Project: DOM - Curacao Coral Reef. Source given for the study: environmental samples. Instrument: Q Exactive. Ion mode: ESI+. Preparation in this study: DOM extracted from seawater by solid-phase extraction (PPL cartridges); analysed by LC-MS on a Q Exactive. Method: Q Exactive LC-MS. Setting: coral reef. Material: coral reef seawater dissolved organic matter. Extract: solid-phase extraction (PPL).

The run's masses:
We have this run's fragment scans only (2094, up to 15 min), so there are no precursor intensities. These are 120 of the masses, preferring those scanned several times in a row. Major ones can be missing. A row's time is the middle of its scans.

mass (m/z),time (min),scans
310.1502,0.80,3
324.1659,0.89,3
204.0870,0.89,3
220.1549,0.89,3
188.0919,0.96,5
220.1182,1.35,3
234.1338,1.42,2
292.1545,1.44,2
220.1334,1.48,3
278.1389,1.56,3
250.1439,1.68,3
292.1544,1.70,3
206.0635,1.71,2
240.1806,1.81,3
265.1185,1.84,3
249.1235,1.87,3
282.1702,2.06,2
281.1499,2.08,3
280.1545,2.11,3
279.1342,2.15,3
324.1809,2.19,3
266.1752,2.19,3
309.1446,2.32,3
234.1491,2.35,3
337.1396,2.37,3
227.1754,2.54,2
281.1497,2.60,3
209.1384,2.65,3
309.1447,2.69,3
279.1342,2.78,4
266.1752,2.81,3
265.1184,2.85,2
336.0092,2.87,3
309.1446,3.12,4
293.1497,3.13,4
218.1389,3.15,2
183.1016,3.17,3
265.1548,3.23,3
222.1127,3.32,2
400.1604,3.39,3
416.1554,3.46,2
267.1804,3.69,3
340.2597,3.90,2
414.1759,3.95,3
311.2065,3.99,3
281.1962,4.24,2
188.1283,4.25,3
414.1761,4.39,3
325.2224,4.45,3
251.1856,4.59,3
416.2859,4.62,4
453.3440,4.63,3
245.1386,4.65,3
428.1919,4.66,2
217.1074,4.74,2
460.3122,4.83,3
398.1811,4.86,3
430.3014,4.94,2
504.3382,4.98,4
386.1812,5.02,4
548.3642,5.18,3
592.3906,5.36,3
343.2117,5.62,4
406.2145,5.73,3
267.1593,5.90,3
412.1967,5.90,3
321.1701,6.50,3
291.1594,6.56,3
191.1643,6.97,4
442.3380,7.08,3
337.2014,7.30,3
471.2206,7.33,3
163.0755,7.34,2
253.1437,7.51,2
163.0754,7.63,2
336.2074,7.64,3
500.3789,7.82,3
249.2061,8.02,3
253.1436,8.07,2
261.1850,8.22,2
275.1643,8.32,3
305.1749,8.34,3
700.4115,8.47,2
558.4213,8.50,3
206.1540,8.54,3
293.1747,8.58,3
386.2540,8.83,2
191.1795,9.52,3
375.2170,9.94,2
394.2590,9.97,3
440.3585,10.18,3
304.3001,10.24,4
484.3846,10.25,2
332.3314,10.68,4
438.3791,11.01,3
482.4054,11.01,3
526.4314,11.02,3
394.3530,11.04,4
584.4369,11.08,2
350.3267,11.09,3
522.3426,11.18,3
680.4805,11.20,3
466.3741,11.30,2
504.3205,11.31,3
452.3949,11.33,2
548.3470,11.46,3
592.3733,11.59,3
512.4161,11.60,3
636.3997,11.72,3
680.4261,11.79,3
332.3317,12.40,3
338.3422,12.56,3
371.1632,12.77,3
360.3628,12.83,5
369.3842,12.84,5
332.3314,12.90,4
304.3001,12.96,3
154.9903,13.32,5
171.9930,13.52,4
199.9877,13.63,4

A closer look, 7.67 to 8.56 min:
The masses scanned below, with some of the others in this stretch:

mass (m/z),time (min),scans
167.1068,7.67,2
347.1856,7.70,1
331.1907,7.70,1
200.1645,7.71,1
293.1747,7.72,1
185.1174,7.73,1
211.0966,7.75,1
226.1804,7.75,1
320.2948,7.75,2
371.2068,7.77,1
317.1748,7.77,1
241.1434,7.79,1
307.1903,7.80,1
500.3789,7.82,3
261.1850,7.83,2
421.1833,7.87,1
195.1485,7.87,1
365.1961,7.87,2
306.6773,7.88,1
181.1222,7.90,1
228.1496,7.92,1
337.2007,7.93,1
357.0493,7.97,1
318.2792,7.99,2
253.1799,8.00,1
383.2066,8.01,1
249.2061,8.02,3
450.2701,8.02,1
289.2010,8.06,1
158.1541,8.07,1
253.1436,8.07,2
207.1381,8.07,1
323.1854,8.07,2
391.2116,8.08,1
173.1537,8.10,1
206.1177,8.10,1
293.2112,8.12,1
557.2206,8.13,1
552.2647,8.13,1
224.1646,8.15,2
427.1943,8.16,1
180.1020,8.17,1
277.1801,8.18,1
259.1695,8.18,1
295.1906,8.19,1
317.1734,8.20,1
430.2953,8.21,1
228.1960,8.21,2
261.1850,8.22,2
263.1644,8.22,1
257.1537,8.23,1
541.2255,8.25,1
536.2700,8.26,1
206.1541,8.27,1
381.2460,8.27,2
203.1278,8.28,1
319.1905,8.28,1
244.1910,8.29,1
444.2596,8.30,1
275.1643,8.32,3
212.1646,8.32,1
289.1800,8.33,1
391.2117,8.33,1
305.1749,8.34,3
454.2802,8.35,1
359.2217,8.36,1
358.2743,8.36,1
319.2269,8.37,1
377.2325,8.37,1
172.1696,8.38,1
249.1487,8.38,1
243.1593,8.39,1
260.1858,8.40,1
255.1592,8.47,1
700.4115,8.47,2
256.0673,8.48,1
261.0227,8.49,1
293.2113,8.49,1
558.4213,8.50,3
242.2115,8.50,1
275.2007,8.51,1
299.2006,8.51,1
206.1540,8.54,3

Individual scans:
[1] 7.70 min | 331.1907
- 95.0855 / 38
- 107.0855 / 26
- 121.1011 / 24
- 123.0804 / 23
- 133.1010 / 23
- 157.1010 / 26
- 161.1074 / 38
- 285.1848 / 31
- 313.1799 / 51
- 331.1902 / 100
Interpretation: The ion is C20H27O4+.
Peak assignments: 95.0855: C7H11+ | 107.0855: C8H11+ | 121.1011: C9H13+ | 123.0804: C8H11O+ | 133.1010: C10H13+ loss of C10H14O4 | 157.1010: C12H13+ loss of C8H14O4 | 285.1848: C19H25O2+ loss of CH2O2 | 313.1799: C20H25O3+ loss of H2O | 331.1902: precursor

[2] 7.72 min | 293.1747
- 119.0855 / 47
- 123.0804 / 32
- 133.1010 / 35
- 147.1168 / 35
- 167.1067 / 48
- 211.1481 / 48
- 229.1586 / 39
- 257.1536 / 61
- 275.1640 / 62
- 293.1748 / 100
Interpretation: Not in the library, but it fragments like Damsin (C=C1C(=O)OC2C1CCC(C)C1CCC(=O)C12C) offset by +44.0262 = +C2H4O. Formula C17H24O4, [M+H]+. The formula is firmer than the structure.
Peak assignments: 119.0855: C9H11+ loss of C8H14O4 | 123.0804: C8H11O+ loss of C9H14O3 | 133.1010: C10H13+ loss of C7H12O4 | 147.1168: C11H15+ loss of C6H10O4 | 167.1067: C10H15O2+ loss of C7H10O2 | 229.1586: C16H21O+ loss of CH2O2 + H2O | 257.1536: C17H21O2+ loss of 2 H2O | 275.1640: C17H23O3+ loss of H2O | 293.1748: precursor

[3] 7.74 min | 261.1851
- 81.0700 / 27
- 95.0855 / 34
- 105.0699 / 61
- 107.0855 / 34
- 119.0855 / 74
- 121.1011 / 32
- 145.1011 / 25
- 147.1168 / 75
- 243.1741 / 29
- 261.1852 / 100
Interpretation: The ion is C17H25O2+.
Peak assignments: 81.0700: C6H9+ loss of C11H16O2 | 95.0855: C7H11+ loss of C10H14O2 | 105.0699: C8H9+ loss of C9H16O2 | 107.0855: C8H11+ loss of C9H14O2 | 119.0855: C9H11+ loss of C8H14O2 | 121.1011: C9H13+ loss of C8H12O2 | 145.1011: C11H13+ loss of C6H12O2 | 147.1168: C11H15+ loss of C6H10O2 | 243.1741: C17H23O+ loss of H2O | 261.1852: precursor

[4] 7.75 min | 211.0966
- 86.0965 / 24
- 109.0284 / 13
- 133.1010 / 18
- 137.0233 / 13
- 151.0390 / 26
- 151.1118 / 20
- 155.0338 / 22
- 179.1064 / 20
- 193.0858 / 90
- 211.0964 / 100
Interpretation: C11H15O4+ fits the precursor's mass; [M+H]+ of C11H14O4. Structure not assigned.
Peak assignments: 109.0284: C6H5O2+ loss of C5H10O2 | 133.1010: C10H13+ loss of CH2O4 | 137.0233: C7H5O3+ loss of C4H10O | 151.0390: C8H7O3+ loss of C3H8O | 155.0338: C7H7O4+ loss of C4H8 | 193.0858: C11H13O3+ loss of H2O | 211.0964: precursor

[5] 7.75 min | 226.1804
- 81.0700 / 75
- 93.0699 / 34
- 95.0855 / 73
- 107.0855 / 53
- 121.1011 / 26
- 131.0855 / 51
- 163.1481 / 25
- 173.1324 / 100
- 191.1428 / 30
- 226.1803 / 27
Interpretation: The ion is C13H24NO2+.
Peak assignments: 81.0700: C6H9+ loss of C7H15NO2 | 93.0699: C7H9+ loss of C6H15NO2 | 95.0855: C7H11+ loss of C6H13NO2 | 107.0855: C8H11+ loss of C5H13NO2 | 121.1011: C9H13+ loss of C4H11NO2 | 131.0855: C10H11+ | 163.1481: C12H19+ loss of CH5NO2 | 173.1324: C13H17+ loss of 2 H2O + NH3 | 191.1428: C13H19O+ loss of H2O + NH3 | 226.1803: precursor

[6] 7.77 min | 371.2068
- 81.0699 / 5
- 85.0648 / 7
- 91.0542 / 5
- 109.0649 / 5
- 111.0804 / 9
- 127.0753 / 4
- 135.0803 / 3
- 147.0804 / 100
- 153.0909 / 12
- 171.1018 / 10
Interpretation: The ion is C19H31O7+.
Peak assignments: 81.0699: C6H9+ | 85.0648: C5H9O+ | 91.0542: C7H7+ | 109.0649: C7H9O+ | 111.0804: C7H11O+ | 127.0753: C7H11O2+ | 147.0804: C10H11O+ | 153.0909: C9H13O2+ | 171.1018: C9H15O3+

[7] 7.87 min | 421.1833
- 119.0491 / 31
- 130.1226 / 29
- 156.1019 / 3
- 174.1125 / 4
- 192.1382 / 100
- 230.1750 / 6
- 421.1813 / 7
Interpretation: By mass alone: 130.1226 C7H16NO+.

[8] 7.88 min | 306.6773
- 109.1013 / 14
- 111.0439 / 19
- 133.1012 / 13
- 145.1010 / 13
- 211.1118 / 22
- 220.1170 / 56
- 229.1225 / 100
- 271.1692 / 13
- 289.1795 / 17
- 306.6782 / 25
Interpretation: Not annotated.

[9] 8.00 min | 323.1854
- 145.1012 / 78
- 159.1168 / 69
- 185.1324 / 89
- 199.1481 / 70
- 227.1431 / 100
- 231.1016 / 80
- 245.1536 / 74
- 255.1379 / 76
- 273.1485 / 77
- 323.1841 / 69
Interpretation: Ion C18H27O5+, likely [M+H]+ of C18H26O5; structure open.
Peak assignments: 145.1012: C11H13+ loss of C7H14O5 | 159.1168: C12H15+ loss of C6H12O5 | 185.1324: C14H17+ loss of C4H10O5 | 199.1481: C15H19+ loss of C3H8O5 | 227.1431: C16H19O+ | 245.1536: C16H21O2+ loss of C2H6O3 | 255.1379: C17H19O2+ | 273.1485: C17H21O3+ | 323.1841: precursor

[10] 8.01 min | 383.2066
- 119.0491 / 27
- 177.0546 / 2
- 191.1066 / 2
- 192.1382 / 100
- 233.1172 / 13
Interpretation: Tentative composition C20H31O7+. Another ion of the same compound would help confirm this. Some main peaks are unassigned, so the spectrum may be mixed.

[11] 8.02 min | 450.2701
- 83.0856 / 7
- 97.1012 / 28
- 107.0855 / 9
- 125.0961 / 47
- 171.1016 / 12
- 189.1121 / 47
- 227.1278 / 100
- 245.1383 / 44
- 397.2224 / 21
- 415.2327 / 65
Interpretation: Tentative composition C21H40NO9+.
Peak assignments: 83.0856: C6H11+ | 97.1012: C7H13+ | 107.0855: C8H11+ | 125.0961: C8H13O+ | 171.1016: C9H15O3+ | 189.1121: C9H17O4+ | 227.1278: C12H19O4+ | 245.1383: C12H21O5+ | 397.2224: C21H33O7+ loss of 2 H2O + NH3 | 415.2327: C21H35O8+ loss of H2O + NH3

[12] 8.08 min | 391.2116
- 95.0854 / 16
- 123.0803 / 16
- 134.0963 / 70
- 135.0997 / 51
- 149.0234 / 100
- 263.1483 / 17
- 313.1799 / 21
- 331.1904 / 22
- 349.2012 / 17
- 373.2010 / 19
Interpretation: Ion C22H31O6+, likely [M+H]+ of C22H30O6; structure open.
Peak assignments: 95.0854: C7H11+ | 123.0803: C8H11O+ | 149.0234: C8H5O3+ | 263.1483: C12H23O6+ loss of C10H8 | 313.1799: C20H25O3+ loss of C2H6O3 | 331.1904: C20H27O4+ loss of C2H4O2 | 349.2012: C20H29O5+ loss of C2H2O | 373.2010: C22H29O5+ loss of H2O

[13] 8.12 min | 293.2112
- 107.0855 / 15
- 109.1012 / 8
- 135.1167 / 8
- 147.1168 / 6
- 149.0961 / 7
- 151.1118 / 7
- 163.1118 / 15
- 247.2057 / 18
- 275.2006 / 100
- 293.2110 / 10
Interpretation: The ion is C18H29O3+.
Peak assignments: 107.0855: C8H11+ loss of C10H18O3 | 109.1012: C8H13+ loss of C10H16O3 | 135.1167: C10H15+ loss of C8H14O3 | 147.1168: C11H15+ loss of C7H14O3 | 149.0961: C10H13O+ loss of C8H16O2 | 151.1118: C10H15O+ loss of C8H14O2 | 163.1118: C11H15O+ loss of C7H14O2 | 247.2057: C17H27O+ loss of CH2O2 | 275.2006: C18H27O2+ loss of H2O | 293.2110: precursor

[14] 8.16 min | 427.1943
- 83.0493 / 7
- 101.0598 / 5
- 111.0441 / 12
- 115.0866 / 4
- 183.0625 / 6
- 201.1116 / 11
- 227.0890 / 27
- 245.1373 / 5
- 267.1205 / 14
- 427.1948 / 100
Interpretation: Ion C19H32NaO9+, likely [M+Na]+ of C19H32O9; structure open. Another ion of the same compound would help confirm this.
Peak assignments: 83.0493: C5H7O+ | 101.0598: C5H9O2+ | 111.0441: C6H7O2+ | 183.0625: C7H12NaO4+ | 201.1116: C10H17O4+ | 227.0890: C9H16NaO5+ | 267.1205: C12H20NaO5+ loss of C7H12O4 | 427.1948: precursor

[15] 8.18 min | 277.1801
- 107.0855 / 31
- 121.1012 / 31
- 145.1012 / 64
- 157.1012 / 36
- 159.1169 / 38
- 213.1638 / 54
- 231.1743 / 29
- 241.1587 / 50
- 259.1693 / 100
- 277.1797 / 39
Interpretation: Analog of Haageanolide (C=C1C(=O)OC2C=C(C)CCC=C(C)C(O)CC12); mass difference +28.0313, +C2H4. That gives C17H24O3 ([M+H]+). The link is tentative.
Peak assignments: 107.0855: C8H11+ loss of C9H14O3 | 121.1012: C9H13+ loss of C8H12O3 | 145.1012: C11H13+ loss of C6H12O3 | 157.1012: C12H13+ loss of C5H12O3 | 159.1169: C12H15+ loss of C5H10O3 | 213.1638: C16H21+ loss of CH2O2 + H2O | 231.1743: C16H23O+ loss of CH2O2 | 241.1587: C17H21O+ loss of 2 H2O | 259.1693: C17H23O2+ loss of H2O | 277.1797: precursor

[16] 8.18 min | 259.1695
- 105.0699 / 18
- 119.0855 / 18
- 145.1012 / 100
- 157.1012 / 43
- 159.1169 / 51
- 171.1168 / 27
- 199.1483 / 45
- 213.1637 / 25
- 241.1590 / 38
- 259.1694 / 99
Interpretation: Appears at about the same time as scan 15, and the two masses fit one molecule, C17H24O3, as [M+H]+ there and [M+H-H2O]+ here. That would make the ion C17H23O2+.
Peak assignments: 105.0699: C8H9+ loss of C9H14O2 | 119.0855: C9H11+ loss of C8H12O2 | 145.1012: C11H13+ loss of C6H10O2 | 157.1012: C12H13+ loss of C5H10O2 | 159.1169: C12H15+ loss of C5H8O2 | 171.1168: C13H15+ loss of C4H8O2 | 199.1483: C15H19+ loss of C2H4O2 | 213.1637: C16H21+ loss of CH2O2 | 241.1590: C17H21O+ loss of H2O | 259.1694: precursor

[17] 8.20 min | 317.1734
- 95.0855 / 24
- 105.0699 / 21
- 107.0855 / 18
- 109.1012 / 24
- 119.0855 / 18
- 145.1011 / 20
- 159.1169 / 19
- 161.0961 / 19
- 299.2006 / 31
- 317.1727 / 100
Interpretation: Tentative composition C17H26NaO4+. Another ion of the same compound would help confirm this.
Peak assignments: 95.0855: C7H11+ | 105.0699: C8H9+ | 107.0855: C8H11+ | 109.1012: C8H13+ | 119.0855: C9H11+ loss of C8H15NaO4 | 145.1011: C11H13+ loss of C6H13NaO4 | 159.1169: C12H15+ loss of C5H11NaO4 | 161.0961: C11H13O+ loss of C6H13NaO3 | 317.1727: precursor

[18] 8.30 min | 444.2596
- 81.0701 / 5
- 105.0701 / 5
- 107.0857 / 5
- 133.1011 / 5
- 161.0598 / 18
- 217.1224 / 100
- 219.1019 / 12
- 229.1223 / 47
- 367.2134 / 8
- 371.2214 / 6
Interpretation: Tentative formulas, best first: C22H38NO8+, score 0.86. Top candidate: [M+NH4]+ of C22H34O8. Assuming C22H38NO8+: assigned ions: 229.1223 C15H17O2+, 219.1019 C13H15O3+, 217.1224 C14H17O2+, 161.0598 C10H9O2+, 133.1011 C10H13+, 107.0857 C8H11+, 105.0701 C8H9+, 81.0701 C6H9+.

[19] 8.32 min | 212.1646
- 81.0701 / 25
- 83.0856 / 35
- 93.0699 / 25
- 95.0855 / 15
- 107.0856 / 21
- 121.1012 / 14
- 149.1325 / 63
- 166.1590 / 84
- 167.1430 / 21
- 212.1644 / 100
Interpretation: The ion is C12H22NO2+.
Peak assignments: 81.0701: C6H9+ loss of C6H13NO2 | 83.0856: C6H11+ loss of C6H11NO2 | 93.0699: C7H9+ loss of C5H13NO2 | 95.0855: C7H11+ loss of C5H11NO2 | 107.0856: C8H11+ loss of C4H11NO2 | 121.1012: C9H13+ loss of C3H9NO2 | 149.1325: C11H17+ loss of CH5NO2 | 166.1590: C11H20N+ loss of CH2O2 | 167.1430: C11H19O+ loss of CH3NO | 212.1644: precursor

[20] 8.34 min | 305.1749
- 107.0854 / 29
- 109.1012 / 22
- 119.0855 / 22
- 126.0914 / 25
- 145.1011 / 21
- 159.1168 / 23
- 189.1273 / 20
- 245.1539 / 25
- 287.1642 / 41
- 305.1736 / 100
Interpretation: The ion is C18H25O4+.
Peak assignments: 107.0854: C8H11+ loss of C10H14O4 | 109.1012: C8H13+ loss of C10H12O4 | 119.0855: C9H11+ loss of C9H14O4 | 145.1011: C11H13+ loss of C7H12O4 | 159.1168: C12H15+ loss of C6H10O4 | 189.1273: C13H17O+ loss of C5H8O3 | 245.1539: C16H21O2+ loss of C2H4O2 | 287.1642: C18H23O3+ loss of H2O | 305.1736: precursor

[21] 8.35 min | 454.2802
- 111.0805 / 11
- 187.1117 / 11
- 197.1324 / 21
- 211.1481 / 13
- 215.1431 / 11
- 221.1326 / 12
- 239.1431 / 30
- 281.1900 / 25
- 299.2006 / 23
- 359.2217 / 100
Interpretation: Ion C24H40NO7+, likely [M+NH4]+ of C24H36O7; structure open.
Peak assignments: 111.0805: C7H11O+ | 187.1117: C13H15O+ | 197.1324: C15H17+ | 211.1481: C16H19+ | 215.1431: C15H19O+ | 221.1326: C17H17+ | 239.1431: C17H19O+ | 359.2217: C22H31O4+

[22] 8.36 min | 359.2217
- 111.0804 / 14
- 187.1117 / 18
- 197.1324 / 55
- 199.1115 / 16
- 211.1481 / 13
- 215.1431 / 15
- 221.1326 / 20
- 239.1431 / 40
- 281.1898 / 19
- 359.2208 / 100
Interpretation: The ion is C22H31O4+.
Peak assignments: 111.0804: C7H11O+ | 187.1117: C13H15O+ loss of C9H16O3 | 197.1324: C15H17+ loss of C7H14O4 | 199.1115: C14H15O+ loss of C8H16O3 | 211.1481: C16H19+ loss of C6H12O4 | 215.1431: C15H19O+ loss of C7H12O3 | 239.1431: C17H19O+ loss of C5H12O3 | 281.1898: C20H25O+ loss of C2H6O3 | 359.2208: precursor

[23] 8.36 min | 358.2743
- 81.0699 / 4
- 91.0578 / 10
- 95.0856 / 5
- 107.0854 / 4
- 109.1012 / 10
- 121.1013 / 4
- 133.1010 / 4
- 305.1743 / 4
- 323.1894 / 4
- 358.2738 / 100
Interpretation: Tentative composition C23H36NO2+.
Peak assignments: 81.0699: C6H9+ | 95.0856: C7H11+ | 107.0854: C8H11+ | 109.1012: C8H13+ | 121.1013: C9H13+ | 133.1010: C10H13+ | 358.2738: precursor

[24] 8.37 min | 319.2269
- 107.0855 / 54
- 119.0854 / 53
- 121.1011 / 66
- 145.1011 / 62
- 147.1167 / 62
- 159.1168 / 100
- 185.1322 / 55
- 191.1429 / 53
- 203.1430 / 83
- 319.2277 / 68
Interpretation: The ion is C20H31O3+.
Peak assignments: 107.0855: C8H11+ | 119.0854: C9H11+ | 121.1011: C9H13+ loss of C11H18O3 | 145.1011: C11H13+ loss of C9H18O3 | 147.1167: C11H15+ loss of C9H16O3 | 159.1168: C12H15+ loss of C8H16O3 | 185.1322: C14H17+ loss of C6H14O3 | 191.1429: C13H19O+ loss of C7H12O2 | 203.1430: C14H19O+ loss of C6H12O2 | 319.2277: precursor

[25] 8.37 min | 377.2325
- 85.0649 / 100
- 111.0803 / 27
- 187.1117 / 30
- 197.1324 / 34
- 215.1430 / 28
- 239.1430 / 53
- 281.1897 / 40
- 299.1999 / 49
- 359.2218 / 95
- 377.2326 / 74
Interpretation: The ion is C22H33O5+.
Peak assignments: 85.0649: C5H9O+ | 111.0803: C7H11O+ | 187.1117: C13H15O+ loss of C9H18O4 | 197.1324: C15H17+ loss of C7H16O5 | 215.1430: C15H19O+ loss of C7H14O4 | 281.1897: C20H25O+ | 299.1999: C20H27O2+ loss of C2H6O3 | 359.2218: C22H31O4+ loss of H2O | 377.2326: precursor

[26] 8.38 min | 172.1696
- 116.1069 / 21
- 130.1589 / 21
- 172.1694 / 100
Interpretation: Ion C10H22NO+, likely [M+H]+ of C10H21NO; structure open. Likely class: Carboxylic acids and derivatives.
Possible structures for C10H21NO [M+H]+ (probability): 0.39 N,N-Dibutylacetamide, CCCCN(CCCC)C(C)=O | 0.61 something else
Peak assignments: 116.1069: C6H14NO+ loss of C4H8 | 130.1589: C8H20N+ loss of C2H2O | 172.1694: precursor

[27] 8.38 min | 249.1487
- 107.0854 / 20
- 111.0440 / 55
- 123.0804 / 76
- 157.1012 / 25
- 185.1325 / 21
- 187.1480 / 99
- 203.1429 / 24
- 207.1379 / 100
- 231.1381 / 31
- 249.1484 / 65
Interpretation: The ion is C15H21O3+.
Peak assignments: 107.0854: C8H11+ loss of C7H10O3 | 111.0440: C6H7O2+ loss of C9H14O | 123.0804: C8H11O+ loss of C7H10O2 | 157.1012: C12H13+ loss of C3H8O3 | 185.1325: C14H17+ loss of CH2O2 + H2O | 187.1480: C14H19+ loss of CH2O3 | 203.1429: C14H19O+ loss of CH2O2 | 207.1379: C13H19O2+ loss of C2H2O | 231.1381: C15H19O2+ loss of H2O | 249.1484: precursor

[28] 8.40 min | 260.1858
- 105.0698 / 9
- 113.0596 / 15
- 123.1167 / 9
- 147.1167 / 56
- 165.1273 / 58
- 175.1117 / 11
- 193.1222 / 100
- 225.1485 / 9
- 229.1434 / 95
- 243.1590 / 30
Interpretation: The ion is C13H26NO4+.
Peak assignments: 105.0698: C8H9+ | 113.0596: C6H9O2+ loss of C7H17NO2 | 123.1167: C9H15+ loss of C4H11NO4 | 147.1167: C11H15+ | 165.1273: C11H17O+ | 175.1117: C12H15O+ | 193.1222: C12H17O2+ | 225.1485: C13H21O3+ loss of H2O + NH3 | 229.1434: C12H21O4+ loss of CH5N | 243.1590: C13H23O4+ loss of NH3

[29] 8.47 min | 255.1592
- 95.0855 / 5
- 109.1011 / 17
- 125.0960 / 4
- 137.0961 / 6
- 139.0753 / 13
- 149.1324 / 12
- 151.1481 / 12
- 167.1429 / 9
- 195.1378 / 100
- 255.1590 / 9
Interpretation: The ion is C14H23O4+.
Peak assignments: 95.0855: C7H11+ loss of C7H12O4 | 109.1011: C8H13+ loss of C6H10O4 | 125.0960: C8H13O+ loss of C6H10O3 | 137.0961: C9H13O+ loss of C5H10O3 | 139.0753: C8H11O2+ loss of C6H12O2 | 149.1324: C11H17+ loss of C3H6O4 | 151.1481: C11H19+ loss of C3H4O4 | 167.1429: C11H19O+ loss of C3H4O3 | 195.1378: C12H19O2+ loss of C2H4O2 | 255.1590: precursor

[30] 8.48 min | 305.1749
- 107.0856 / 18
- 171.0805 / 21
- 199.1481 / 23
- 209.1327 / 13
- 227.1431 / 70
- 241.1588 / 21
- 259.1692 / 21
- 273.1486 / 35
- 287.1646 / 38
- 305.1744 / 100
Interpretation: Ion C18H25O4+, likely [M+H]+ of C18H24O4; structure open.
Peak assignments: 107.0856: C8H11+ loss of C10H14O4 | 171.0805: C12H11O+ loss of C6H14O3 | 199.1481: C15H19+ loss of C3H6O4 | 209.1327: C16H17+ | 227.1431: C16H19O+ loss of C2H6O3 | 241.1588: C17H21O+ loss of CH2O2 + H2O | 259.1692: C17H23O2+ loss of CH2O2 | 273.1486: C17H21O3+ loss of CH4O | 287.1646: C18H23O3+ loss of H2O | 305.1744: precursor

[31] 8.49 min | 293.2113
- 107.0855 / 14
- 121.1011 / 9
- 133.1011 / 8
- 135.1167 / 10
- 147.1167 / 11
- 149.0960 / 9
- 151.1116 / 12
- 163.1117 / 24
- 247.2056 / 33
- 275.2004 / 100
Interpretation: The ion is C18H29O3+.
Peak assignments: 107.0855: C8H11+ loss of C10H18O3 | 121.1011: C9H13+ loss of C9H16O3 | 133.1011: C10H13+ loss of C8H16O3 | 135.1167: C10H15+ loss of C8H14O3 | 147.1167: C11H15+ loss of C7H14O3 | 149.0960: C10H13O+ loss of C8H16O2 | 151.1116: C10H15O+ loss of C8H14O2 | 163.1117: C11H15O+ loss of C7H14O2 | 247.2056: C17H27O+ loss of CH2O2 | 275.2004: C18H27O2+ loss of H2O

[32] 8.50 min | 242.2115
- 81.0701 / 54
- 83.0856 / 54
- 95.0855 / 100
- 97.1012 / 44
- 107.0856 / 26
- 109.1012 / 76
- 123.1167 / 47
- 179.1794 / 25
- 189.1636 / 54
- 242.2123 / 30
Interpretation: The ion is C14H28NO2+.
Peak assignments: 81.0701: C6H9+ loss of C8H19NO2 | 83.0856: C6H11+ loss of C8H17NO2 | 95.0855: C7H11+ loss of C7H17NO2 | 97.1012: C7H13+ loss of C7H15NO2 | 107.0856: C8H11+ | 109.1012: C8H13+ loss of C6H15NO2 | 123.1167: C9H15+ loss of C5H13NO2 | 179.1794: C13H23+ loss of CH5NO2 | 189.1636: C14H21+ loss of 2 H2O + NH3 | 242.2123: precursor

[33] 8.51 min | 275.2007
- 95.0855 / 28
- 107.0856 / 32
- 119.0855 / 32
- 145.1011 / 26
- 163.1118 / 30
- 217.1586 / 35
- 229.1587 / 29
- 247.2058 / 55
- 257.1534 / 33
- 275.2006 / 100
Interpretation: The ion is C18H27O2+.
Peak assignments: 95.0855: C7H11+ loss of C11H16O2 | 107.0856: C8H11+ loss of C10H16O2 | 119.0855: C9H11+ loss of C9H16O2 | 145.1011: C11H13+ loss of C7H14O2 | 163.1118: C11H15O+ loss of C7H12O | 217.1586: C15H21O+ loss of C3H6O | 229.1587: C16H21O+ loss of C2H6O | 247.2058: C17H27O+ loss of CO | 275.2006: precursor

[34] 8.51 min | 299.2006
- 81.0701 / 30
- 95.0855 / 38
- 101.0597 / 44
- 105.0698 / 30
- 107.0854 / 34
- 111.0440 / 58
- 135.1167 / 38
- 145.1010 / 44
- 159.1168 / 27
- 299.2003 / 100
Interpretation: The ion is C20H27O2+.
Peak assignments: 81.0701: C6H9+ | 95.0855: C7H11+ | 101.0597: C5H9O2+ loss of C15H18 | 105.0698: C8H9+ loss of C12H18O2 | 107.0854: C8H11+ loss of C12H16O2 | 111.0440: C6H7O2+ loss of C14H20 | 135.1167: C10H15+ loss of C10H12O2 | 145.1010: C11H13+ loss of C9H14O2 | 159.1168: C12H15+ loss of C8H12O2 | 299.2003: precursor

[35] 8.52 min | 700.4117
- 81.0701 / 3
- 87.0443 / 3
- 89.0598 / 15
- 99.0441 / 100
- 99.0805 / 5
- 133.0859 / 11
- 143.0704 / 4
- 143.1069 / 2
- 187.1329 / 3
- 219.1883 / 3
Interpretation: Ion C32H62NO15+, likely [M+NH4]+ of C32H58O15; structure open.
Peak assignments: 89.0598: C4H9O2+ | 99.0441: C5H7O2+ | 99.0805: C6H11O+ | 133.0859: C6H13O3+ | 143.0704: C7H11O3+

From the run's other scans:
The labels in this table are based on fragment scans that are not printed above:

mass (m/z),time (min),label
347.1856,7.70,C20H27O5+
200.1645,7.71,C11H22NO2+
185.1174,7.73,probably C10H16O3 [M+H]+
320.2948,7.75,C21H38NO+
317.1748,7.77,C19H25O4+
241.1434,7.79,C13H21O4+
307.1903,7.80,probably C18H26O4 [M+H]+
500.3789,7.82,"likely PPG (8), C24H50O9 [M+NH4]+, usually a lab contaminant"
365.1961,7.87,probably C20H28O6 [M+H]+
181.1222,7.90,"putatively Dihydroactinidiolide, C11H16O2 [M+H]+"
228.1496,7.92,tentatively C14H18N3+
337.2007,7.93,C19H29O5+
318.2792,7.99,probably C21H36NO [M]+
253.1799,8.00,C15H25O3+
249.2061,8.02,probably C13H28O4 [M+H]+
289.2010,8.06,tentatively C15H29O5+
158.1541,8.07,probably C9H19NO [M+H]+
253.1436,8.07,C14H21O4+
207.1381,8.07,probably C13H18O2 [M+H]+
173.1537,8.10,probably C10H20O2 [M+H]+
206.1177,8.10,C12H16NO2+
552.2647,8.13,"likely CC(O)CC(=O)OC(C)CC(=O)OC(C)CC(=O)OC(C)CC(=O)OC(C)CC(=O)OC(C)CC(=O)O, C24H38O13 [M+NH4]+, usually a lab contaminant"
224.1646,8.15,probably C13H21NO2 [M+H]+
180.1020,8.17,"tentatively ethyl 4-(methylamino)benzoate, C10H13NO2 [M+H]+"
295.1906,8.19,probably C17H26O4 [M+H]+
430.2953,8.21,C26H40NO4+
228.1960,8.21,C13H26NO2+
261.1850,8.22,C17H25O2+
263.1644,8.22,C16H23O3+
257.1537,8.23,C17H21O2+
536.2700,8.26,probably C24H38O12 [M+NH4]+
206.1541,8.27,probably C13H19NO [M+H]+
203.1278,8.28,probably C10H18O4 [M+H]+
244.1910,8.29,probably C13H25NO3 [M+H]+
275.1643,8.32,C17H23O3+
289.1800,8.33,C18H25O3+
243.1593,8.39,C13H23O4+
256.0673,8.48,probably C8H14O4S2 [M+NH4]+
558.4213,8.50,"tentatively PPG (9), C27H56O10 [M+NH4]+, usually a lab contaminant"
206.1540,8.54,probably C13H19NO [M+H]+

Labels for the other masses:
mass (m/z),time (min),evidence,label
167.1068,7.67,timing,probably [M+H-H2O]+ of the molecule that gives 185.1174 (C10H16O3)
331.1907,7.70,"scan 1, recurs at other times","C20H27O4+ (perhaps background, or a peak's tail)"
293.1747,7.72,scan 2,probably C17H24O4 [M+H]+
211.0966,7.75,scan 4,probably C11H14O4 [M+H]+
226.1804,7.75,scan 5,C13H24NO2+
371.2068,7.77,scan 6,C19H31O7+
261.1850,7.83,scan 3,C17H25O2+
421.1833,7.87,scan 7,no label
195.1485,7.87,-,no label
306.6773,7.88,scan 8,no label
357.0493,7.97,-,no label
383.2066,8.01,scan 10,tentatively C20H31O7+ (the spectrum may be mixed)
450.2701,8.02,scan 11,tentatively C21H40NO9+
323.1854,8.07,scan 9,probably C18H26O5 [M+H]+
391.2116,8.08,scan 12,probably C22H30O6 [M+H]+
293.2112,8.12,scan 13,C18H29O3+
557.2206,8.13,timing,"probably [M+Na]+ of the molecule that gives 552.2647 (C24H38O13), usually a lab contaminant"
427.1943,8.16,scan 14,probably C19H32O9 [M+Na]+
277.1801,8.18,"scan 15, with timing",probably [M+H-H2O]+ of the molecule that gives 295.1906 (C17H26O4)
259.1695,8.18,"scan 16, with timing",probably [M+H-2H2O]+ of the molecule that gives 295.1906 (C17H26O4)
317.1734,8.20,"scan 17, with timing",probably [M+Na]+ of the molecule that gives 295.1906 (C17H26O4)
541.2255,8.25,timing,probably [M+Na]+ of the molecule that gives 536.2700 (C24H38O12)
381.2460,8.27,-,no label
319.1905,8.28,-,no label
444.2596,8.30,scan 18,no label
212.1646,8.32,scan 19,C12H22NO2+
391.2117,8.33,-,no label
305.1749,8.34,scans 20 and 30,probably C18H24O4 [M+H]+
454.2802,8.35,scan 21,probably C24H36O7 [M+NH4]+
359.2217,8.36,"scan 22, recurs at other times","C22H31O4+ (perhaps background, or a peak's tail)"
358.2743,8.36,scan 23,tentatively C23H36NO2+
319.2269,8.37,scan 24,C20H31O3+
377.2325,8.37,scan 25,C22H33O5+
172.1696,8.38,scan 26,probably C10H21NO [M+H]+
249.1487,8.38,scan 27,C15H21O3+
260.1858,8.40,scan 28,C13H26NO4+
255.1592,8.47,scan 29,C14H23O4+
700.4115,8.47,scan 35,probably C32H58O15 [M+NH4]+
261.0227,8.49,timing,probably [M+Na]+ of the molecule that gives 256.0673 (C8H14O4S2)
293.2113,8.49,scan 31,C18H29O3+
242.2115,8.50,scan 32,C14H28NO2+
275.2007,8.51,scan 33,C18H27O2+
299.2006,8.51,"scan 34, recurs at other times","C20H27O2+ (perhaps background, or a peak's tail)"

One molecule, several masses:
- At 7.73 min, 2 masses probably come from one molecule, C10H16O3: 185.1174 [M+H]+ and 167.1068 [M+H-H2O]+.
- At 8.13 min, 2 masses probably come from one molecule, likely CC(O)CC(=O)OC(C)CC(=O)OC(C)CC(=O)OC(C)CC(=O)OC(C)CC(=O)OC(C)CC(=O)O (C24H38O13), usually a lab contaminant: 552.2647 [M+NH4]+ and 557.2206 [M+Na]+.
- At 8.19 min, 4 masses probably come from one molecule, C17H26O4: 295.1906 [M+H]+, 317.1734 [M+Na]+, 277.1801 [M+H-H2O]+ and 259.1695 [M+H-2H2O]+.
- At 8.26 min, 2 masses probably come from one molecule, C24H38O12: 536.2700 [M+NH4]+ and 541.2255 [M+Na]+.
- At 8.48 min, 2 masses probably come from one molecule, C8H14O4S2: 256.0673 [M+NH4]+ and 261.0227 [M+Na]+.